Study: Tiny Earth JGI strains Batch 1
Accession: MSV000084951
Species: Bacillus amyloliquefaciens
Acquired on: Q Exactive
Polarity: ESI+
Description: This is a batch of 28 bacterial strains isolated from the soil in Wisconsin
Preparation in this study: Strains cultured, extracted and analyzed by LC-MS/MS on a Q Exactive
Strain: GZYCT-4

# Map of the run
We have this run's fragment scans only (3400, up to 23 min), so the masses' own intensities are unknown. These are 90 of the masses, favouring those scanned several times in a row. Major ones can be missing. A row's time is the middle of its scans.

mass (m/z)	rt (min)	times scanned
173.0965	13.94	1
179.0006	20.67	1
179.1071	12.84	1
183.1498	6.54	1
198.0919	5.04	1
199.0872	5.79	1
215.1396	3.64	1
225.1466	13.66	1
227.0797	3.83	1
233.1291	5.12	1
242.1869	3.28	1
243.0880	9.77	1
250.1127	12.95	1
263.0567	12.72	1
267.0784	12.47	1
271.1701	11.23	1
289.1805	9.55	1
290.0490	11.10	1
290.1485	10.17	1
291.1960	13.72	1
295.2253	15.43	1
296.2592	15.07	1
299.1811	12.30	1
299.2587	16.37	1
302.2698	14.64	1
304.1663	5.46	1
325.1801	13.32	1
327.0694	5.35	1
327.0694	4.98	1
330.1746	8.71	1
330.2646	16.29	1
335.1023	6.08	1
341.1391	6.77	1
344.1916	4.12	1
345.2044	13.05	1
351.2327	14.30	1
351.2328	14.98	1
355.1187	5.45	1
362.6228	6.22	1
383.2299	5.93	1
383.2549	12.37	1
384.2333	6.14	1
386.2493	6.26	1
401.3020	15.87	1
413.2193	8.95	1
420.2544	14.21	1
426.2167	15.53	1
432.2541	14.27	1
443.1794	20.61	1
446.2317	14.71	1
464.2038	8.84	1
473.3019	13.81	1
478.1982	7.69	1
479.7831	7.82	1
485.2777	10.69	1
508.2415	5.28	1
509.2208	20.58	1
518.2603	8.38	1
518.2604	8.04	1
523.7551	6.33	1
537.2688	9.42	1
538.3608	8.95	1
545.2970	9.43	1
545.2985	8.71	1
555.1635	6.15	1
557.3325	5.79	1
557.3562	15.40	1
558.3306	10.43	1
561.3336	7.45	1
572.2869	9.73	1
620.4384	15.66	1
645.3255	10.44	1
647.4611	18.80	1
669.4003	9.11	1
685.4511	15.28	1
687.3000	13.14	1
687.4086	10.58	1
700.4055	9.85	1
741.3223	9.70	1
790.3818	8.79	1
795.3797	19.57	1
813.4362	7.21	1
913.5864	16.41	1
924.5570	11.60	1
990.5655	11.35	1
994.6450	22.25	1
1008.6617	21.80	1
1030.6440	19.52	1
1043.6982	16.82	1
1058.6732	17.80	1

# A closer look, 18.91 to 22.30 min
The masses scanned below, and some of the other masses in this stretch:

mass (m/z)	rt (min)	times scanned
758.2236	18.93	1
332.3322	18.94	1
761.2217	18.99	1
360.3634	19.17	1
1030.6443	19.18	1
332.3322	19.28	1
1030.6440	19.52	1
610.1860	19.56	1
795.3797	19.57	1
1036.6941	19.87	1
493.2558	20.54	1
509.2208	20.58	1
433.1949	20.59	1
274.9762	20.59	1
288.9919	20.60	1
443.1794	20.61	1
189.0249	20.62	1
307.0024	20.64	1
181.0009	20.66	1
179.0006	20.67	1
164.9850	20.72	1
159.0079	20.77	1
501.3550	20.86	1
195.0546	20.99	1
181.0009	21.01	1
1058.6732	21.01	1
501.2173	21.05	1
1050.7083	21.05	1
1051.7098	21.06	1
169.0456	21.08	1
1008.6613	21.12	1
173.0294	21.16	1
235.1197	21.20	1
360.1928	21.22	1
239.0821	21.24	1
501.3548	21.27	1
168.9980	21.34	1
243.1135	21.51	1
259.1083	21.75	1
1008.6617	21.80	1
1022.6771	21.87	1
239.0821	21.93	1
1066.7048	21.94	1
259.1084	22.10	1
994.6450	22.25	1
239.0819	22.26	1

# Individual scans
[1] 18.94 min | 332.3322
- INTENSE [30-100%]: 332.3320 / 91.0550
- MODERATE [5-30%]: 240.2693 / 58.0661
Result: [M]+ of C23H42N: Benzyl-dimethyl-tetradecylammonium, CCCCCCCCCCCCCC[N+](C)(C)Cc1ccccc1, or an isomer much like it. (p = 0.96).
Peaks: 58.0661: C3H8N+; 91.0550: C7H7+; 240.2693: C16H34N+; 332.3320: C23H42N+ precursor

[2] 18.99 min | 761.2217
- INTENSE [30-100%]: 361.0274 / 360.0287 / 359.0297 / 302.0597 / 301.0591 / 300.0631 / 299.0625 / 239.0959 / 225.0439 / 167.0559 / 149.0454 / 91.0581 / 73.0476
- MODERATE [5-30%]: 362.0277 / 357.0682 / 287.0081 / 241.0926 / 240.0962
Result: Fragments with one fitting formula: 149.0454 C5H9O5+.

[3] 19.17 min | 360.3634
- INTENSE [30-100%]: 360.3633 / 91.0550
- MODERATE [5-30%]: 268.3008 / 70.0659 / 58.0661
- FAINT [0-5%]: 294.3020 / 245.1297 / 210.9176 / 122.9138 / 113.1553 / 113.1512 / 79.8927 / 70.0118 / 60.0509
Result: [M]+ of C25H46N: Cetalkonium, CCCCCCCCCCCCCCCC[N+](C)(C)Cc1ccccc1, or an isomer much like it. (p = 0.95).
Peaks: 58.0661: C3H8N+; 70.0659: C4H8N+; 91.0550: C7H7+; 268.3008: C18H38N+; 360.3633: C25H46N+ precursor

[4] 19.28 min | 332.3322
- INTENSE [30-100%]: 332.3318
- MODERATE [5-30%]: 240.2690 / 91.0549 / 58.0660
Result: [M]+ of C23H42N: Benzyl-dimethyl-tetradecylammonium, CCCCCCCCCCCCCC[N+](C)(C)Cc1ccccc1, or an isomer much like it. (p = 0.97). Class: Benzene and substituted derivatives.
Peaks: 58.0660: C3H8N+; 91.0549: C7H7+; 240.2690: C16H34N+; 332.3318: C23H42N+ precursor

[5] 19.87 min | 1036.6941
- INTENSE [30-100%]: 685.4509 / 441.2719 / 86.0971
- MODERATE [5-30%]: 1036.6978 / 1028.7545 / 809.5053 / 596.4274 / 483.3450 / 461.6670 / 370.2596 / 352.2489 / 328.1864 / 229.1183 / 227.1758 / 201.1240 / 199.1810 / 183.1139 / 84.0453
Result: Likely formula C53H93N7O13 ([M+H]+, ion C53H94N7O13+). (p = 0.98). Class: Peptidomimetics.
Peaks: 84.0453: C4H6NO+; 86.0971: C5H12N+; 183.1139: C9H15N2O2+; 199.1810: C11H23N2O+; 201.1240: C9H17N2O3+; 227.1758: C12H23N2O2+; 352.2489: C20H34NO4+; 370.2596: C20H36NO5+; 809.5053: C40H69N6O11+; 1036.6978: C53H94N7O13+ precursor

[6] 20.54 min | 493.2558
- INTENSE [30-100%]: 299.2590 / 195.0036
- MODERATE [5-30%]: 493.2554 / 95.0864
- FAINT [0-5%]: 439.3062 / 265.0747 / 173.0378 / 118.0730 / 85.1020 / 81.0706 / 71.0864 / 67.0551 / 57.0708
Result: Likely the lipid LPG 15:0 (C21H43O9P, [M+Na]+). (p = 0.89).
Peaks: 57.0708: C4H9+; 95.0864: C7H11+; 195.0036: C3H9NaO6P+; 299.2590: C18H35O3+; 493.2554: C21H43NaO9P+ precursor

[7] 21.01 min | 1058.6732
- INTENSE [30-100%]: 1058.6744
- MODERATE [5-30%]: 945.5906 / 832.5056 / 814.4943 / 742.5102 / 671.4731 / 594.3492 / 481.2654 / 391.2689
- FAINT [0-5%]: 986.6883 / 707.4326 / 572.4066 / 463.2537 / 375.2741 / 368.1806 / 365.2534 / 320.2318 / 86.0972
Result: Likely formula C53H93N7O13 ([M+Na]+, ion C53H93N7NaO13+). (p = 0.99).
Peaks: 86.0972: C5H12N+; 320.2318: C16H31N3NaO2+; 365.2534: C17H34N4NaO3+; 368.1806: C15H27N3NaO6+; 375.2741: C19H36N4NaO2+; 945.5906: C47H82N6NaO12+; 1058.6744: C53H93N7NaO13+ precursor

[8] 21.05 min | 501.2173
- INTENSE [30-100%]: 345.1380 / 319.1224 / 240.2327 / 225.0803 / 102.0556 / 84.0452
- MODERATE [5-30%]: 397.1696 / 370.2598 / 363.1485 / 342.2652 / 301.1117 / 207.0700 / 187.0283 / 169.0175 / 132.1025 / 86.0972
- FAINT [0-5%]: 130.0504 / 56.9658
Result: Fragments with one fitting formula: 132.1025 C6H14NO2+, 102.0556 C4H8NO2+, 86.0972 C5H12N+, 84.0452 C4H6NO+. Possible markers: 84.0452 (glutamate or glutamine fragment).

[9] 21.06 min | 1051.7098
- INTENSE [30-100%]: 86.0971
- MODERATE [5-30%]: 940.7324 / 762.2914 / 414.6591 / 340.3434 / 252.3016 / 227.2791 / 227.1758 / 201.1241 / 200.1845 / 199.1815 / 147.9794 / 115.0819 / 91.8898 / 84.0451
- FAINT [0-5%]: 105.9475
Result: Likely Surfactin D, CC(C)CCCCCCCCCCC1CC(=O)NC(CCC(=O)O)C(=O)NC(CC(C)C)C(=O)NC(CC(C)C)C(=O)NC(C(C)C)C(=O)NC(CC(=O)O)C(=O)NC(CC(C)C)C(=O)NC(CC(C)C)C(=O)O1 or a close isomer (C54H95N7O13, [M+H]+). What was isolated is the M+1 isotope of that ion. (p = 0.73)

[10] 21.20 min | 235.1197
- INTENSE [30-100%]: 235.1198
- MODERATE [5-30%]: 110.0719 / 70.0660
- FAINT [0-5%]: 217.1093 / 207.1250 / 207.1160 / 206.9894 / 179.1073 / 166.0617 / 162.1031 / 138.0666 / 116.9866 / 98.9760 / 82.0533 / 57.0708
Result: Putatively Cyclo(his-pro) (C11H14N4O2, [M+H]+): C1(=O)NC(Cc2cnc[nH]2)C(=O)N2CCCC12.
Peaks: 70.0660: C4H8N+; 110.0719: C5H8N3+; 138.0666: C6H8N3O+; 162.1031: C9H12N3+; 166.0617: C7H8N3O2+; 207.1250: C10H15N4O+; 217.1093: C11H13N4O+; 235.1198: C11H15N4O2+ precursor

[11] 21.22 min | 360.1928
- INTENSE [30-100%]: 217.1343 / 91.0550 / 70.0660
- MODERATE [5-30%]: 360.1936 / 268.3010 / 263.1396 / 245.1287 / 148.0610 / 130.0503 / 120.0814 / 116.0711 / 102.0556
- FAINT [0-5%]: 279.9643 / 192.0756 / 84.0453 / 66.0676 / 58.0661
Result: Likely formula C19H25N3O4 ([M+H]+, ion C19H26N3O4+). (p = 0.98).
Possible structures for C19H25N3O4 [M+H]+ (probability): Pro-Pro-Phe, O=C(O)C(Cc1ccccc1)NC(=O)C1CCCN1C(=O)C1CCCN1: 0.08; Pro-Phe-Pro, O=C(NC(Cc1ccccc1)C(=O)N1CCCC1C(=O)O)C1CCCN1: 0.06; none of these: 0.86
Peaks: 58.0661: C3H8N+; 70.0660: C4H8N+; 84.0453: C4H6NO+; 91.0550: C7H7+; 102.0556: C4H8NO2+; 116.0711: C5H10NO2+; 120.0814: C8H10N+; 130.0503: C5H8NO3+; 148.0610: C5H10NO4+; 217.1343: C13H17N2O+; 245.1287: C14H17N2O2+; 263.1396: C14H19N2O3+; 360.1936: C19H26N3O4+ precursor

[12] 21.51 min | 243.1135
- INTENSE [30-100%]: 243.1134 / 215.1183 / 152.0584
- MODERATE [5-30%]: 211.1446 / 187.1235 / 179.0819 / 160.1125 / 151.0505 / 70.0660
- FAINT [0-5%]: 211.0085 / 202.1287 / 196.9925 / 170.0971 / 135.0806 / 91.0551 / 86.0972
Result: Composition C14H15N2O2+; not identified further. (p = 1.00).
Possible structures for C14H14N2O2 [M+H]+ (probability): cyclo(6,7-en-Pro-Phe), O=C1NC(Cc2ccccc2)C(=O)N2CCC=C12: 0.32; none of these: 0.68
Peaks: 70.0660: C4H8N+; 151.0505: C7H7N2O2+; 152.0584: C7H8N2O2+•; 160.1125: C11H14N+; 179.0819: C9H11N2O2+; 187.1235: C12H15N2+; 215.1183: C13H15N2O+; 243.1134: C14H15N2O2+ precursor

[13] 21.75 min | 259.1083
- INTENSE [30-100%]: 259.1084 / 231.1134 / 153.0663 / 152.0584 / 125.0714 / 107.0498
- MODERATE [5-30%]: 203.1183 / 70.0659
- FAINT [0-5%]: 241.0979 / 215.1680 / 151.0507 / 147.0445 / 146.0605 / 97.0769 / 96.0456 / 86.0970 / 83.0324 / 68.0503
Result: Likely formula C14H14N2O3 ([M+H]+, ion C14H15N2O3+). (p = 0.96).
Possible structures for C14H14N2O3 [M+H]+ (probability): O=C1NC(Cc2ccc(O)cc2)C(=O)N2CCC=C12: 0.57; none of these: 0.43
Peaks: 70.0659: C4H8N+; 107.0498: C7H7O+; 125.0714: C6H9N2O+; 146.0605: C9H8NO+; 152.0584: C7H8N2O2+•; 153.0663: C7H9N2O2+; 203.1183: C12H15N2O+; 231.1134: C13H15N2O2+; 259.1084: C14H15N2O3+ precursor

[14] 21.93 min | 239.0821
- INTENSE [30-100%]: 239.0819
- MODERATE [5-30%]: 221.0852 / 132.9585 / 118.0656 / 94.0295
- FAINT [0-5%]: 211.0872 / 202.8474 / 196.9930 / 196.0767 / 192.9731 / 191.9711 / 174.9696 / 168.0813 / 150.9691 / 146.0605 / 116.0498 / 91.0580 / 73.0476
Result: Likely formula C14H10N2O2 ([M+H]+, ion C14H11N2O2+). (p = 0.93).
Possible structures for C14H10N2O2 [M+H]+ (probability): 3-benzylpyrrolo[1,2-a]pyrazine-1,4-dione, O=C1N=C(Cc2ccccc2)C(=O)n2cccc21: 0.17; none of these: 0.83
Peaks: 94.0295: C5H4NO+; 116.0498: C8H6N+; 118.0656: C8H8N+; 168.0813: C12H10N+; 211.0872: C13H11N2O+; 239.0819: C14H11N2O2+ precursor

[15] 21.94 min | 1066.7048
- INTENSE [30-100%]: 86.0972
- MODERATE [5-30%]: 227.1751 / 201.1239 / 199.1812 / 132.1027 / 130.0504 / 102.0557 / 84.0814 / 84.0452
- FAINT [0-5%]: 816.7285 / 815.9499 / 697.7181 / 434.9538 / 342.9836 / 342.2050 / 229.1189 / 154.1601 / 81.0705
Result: Best ion formula, uncertain: C54H96N7O14+. (p = 0.59).
Peaks: 81.0705: C6H9+; 84.0452: C4H6NO+; 84.0814: C5H10N+; 86.0972: C5H12N+; 102.0557: C4H8NO2+; 130.0504: C5H8NO3+; 132.1027: C6H14NO2+; 154.1601: C10H20N+; 199.1812: C11H23N2O+; 201.1239: C9H17N2O3+; 229.1189: C10H17N2O4+; 342.2050: C17H24N7O+

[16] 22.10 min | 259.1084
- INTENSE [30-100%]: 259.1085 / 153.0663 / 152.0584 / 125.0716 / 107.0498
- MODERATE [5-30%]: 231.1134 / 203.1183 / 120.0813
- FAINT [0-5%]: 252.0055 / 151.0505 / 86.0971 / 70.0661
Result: Likely formula C14H14N2O3 ([M+H]+, ion C14H15N2O3+). (p = 0.96). Class: Carboxylic acids and derivatives.
Possible structures for C14H14N2O3 [M+H]+ (probability): O=C1NC(Cc2ccc(O)cc2)C(=O)N2CCC=C12: 0.57; none of these: 0.43
Peaks: 70.0661: C4H8N+; 107.0498: C7H7O+; 120.0813: C8H10N+; 125.0716: C6H9N2O+; 152.0584: C7H8N2O2+•; 153.0663: C7H9N2O2+; 203.1183: C12H15N2O+; 231.1134: C13H15N2O2+; 259.1085: C14H15N2O3+ precursor

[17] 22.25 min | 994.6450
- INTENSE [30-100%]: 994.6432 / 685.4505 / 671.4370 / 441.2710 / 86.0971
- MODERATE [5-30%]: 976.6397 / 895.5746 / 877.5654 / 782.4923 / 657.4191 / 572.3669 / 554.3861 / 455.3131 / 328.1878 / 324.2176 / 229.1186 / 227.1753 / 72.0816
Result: Likely formula C50H87N7O13 ([M+H]+, ion C50H88N7O13+). (p = 0.97).
Possible structures for C50H87N7O13 [M+H]+ (probability): CC(C)CCCCCCCC1CC(=O)NC(CCC(=O)O)C(=O)NC(CC(C)C)C(=O)NC(CC(C)C)C(=O)NC(C(C)C)C(=O)NC(CC(=O)O)C(=O)NC(CC(C)C)C(=O)NC(C(C)C)C(=O)O1: 0.44; CCCCCCCCCC1CC(=O)NC(CCC(=O)O)C(=O)NC(CC(C)C)C(=O)NC(CC(C)C)C(=O)NC(C(C)C)C(=O)NC(CC(=O)O)C(=O)NC(CC(C)C)C(=O)NC(CC(C)C)C(=O)O1: 0.11; CCC(C)CCCCCCC1CC(=O)NC(CCC(=O)O)C(=O)NC(CC(C)C)C(=O)NC(CC(C)C)C(=O)NC(C(C)C)C(=O)NC(CC(=O)O)C(=O)NC(CC(C)C)C(=O)NC(C(C)C)C(=O)O1: 0.08; Lipopeptide NO, CC(C)CCCCCCC1CC(=O)NC(CCC(=O)O)C(=O)NC(CC(C)C)C(=O)NC(CC(C)C)C(=O)NC(C(C)C)C(=O)NC(CC(=O)O)C(=O)NC(CC(C)C)C(=O)NC(CC(C)C)C(=O)O1: 0.06; none of these: 0.31
Peaks: 72.0816: C4H10N+; 86.0971: C5H12N+; 229.1186: C10H17N2O4+; 324.2176: C18H30NO4+; 328.1878: C15H26N3O5+; 441.2710: C20H41O10+; 455.3131: C24H43N2O6+; 554.3861: C34H52NO5+; 877.5654: C45H77N6O11+; 976.6397: C50H86N7O12+; 994.6432: C50H88N7O13+ precursor

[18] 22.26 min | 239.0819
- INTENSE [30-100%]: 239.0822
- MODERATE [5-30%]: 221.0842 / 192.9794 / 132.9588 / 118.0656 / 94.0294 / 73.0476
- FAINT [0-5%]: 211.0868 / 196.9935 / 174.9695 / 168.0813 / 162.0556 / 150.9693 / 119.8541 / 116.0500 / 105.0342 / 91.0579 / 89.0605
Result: Likely formula C14H10N2O2 ([M+H]+, ion C14H11N2O2+). (p = 0.92).
Possible structures for C14H10N2O2 [M+H]+ (probability): 3-benzylpyrrolo[1,2-a]pyrazine-1,4-dione, O=C1N=C(Cc2ccccc2)C(=O)n2cccc21: 0.16; none of these: 0.84
Peaks: 94.0294: C5H4NO+; 105.0342: C7H5O+; 116.0500: C8H6N+; 118.0656: C8H8N+; 162.0556: C9H8NO2+; 168.0813: C12H10N+; 211.0868: C13H11N2O+; 239.0822: C14H11N2O2+ precursor

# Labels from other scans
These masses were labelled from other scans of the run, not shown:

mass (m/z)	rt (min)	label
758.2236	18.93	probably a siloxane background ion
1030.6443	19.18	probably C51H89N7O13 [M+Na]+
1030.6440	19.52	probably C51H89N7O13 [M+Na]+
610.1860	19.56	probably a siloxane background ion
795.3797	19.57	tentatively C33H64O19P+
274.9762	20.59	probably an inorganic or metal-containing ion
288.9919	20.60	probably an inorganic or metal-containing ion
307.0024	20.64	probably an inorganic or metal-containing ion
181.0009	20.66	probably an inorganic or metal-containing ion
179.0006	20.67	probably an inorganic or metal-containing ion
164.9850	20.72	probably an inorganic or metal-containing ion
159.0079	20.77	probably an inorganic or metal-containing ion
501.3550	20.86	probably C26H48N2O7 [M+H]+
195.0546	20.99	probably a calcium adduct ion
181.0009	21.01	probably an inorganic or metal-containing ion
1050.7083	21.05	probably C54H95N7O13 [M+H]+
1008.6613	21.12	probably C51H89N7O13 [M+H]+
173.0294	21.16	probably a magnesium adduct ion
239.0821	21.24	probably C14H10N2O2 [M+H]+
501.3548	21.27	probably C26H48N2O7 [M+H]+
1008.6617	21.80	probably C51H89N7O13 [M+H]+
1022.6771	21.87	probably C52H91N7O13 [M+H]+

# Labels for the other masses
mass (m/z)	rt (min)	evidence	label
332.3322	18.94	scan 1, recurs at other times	Benzyl-dimethyl-tetradecylammonium or an isomer, C23H42N [M]+, usually a lab contaminant (perhaps background, or a peak's tail)
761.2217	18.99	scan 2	no label
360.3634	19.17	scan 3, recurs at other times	Cetalkonium or an isomer, C25H46N [M]+, usually a lab contaminant (perhaps background, or a peak's tail)
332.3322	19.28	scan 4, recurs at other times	Benzyl-dimethyl-tetradecylammonium or an isomer, C23H42N [M]+, usually a lab contaminant (perhaps background, or a peak's tail)
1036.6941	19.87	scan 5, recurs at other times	probably C53H93N7O13 [M+H]+ (perhaps background, or a peak's tail)
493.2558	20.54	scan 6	likely LPG 15:0, C21H43O9P [M+Na]+
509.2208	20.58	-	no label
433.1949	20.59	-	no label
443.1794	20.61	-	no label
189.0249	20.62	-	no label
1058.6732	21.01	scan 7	probably C53H93N7O13 [M+Na]+
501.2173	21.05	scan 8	no label
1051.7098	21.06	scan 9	perhaps an isotope peak of C54H96N7O13+
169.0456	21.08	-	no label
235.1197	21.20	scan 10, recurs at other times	putatively Cyclo(his-pro), C11H14N4O2 [M+H]+ (perhaps background, or a peak's tail)
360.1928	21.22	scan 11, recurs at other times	probably C19H25N3O4 [M+H]+ (perhaps background, or a peak's tail)
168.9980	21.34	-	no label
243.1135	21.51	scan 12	C14H15N2O2+
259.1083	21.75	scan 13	probably C14H14N2O3 [M+H]+
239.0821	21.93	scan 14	probably C14H10N2O2 [M+H]+
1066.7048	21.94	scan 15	tentatively C54H96N7O14+
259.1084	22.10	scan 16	probably C14H14N2O3 [M+H]+
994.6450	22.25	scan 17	probably C50H87N7O13 [M+H]+
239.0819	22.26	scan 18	probably C14H10N2O2 [M+H]+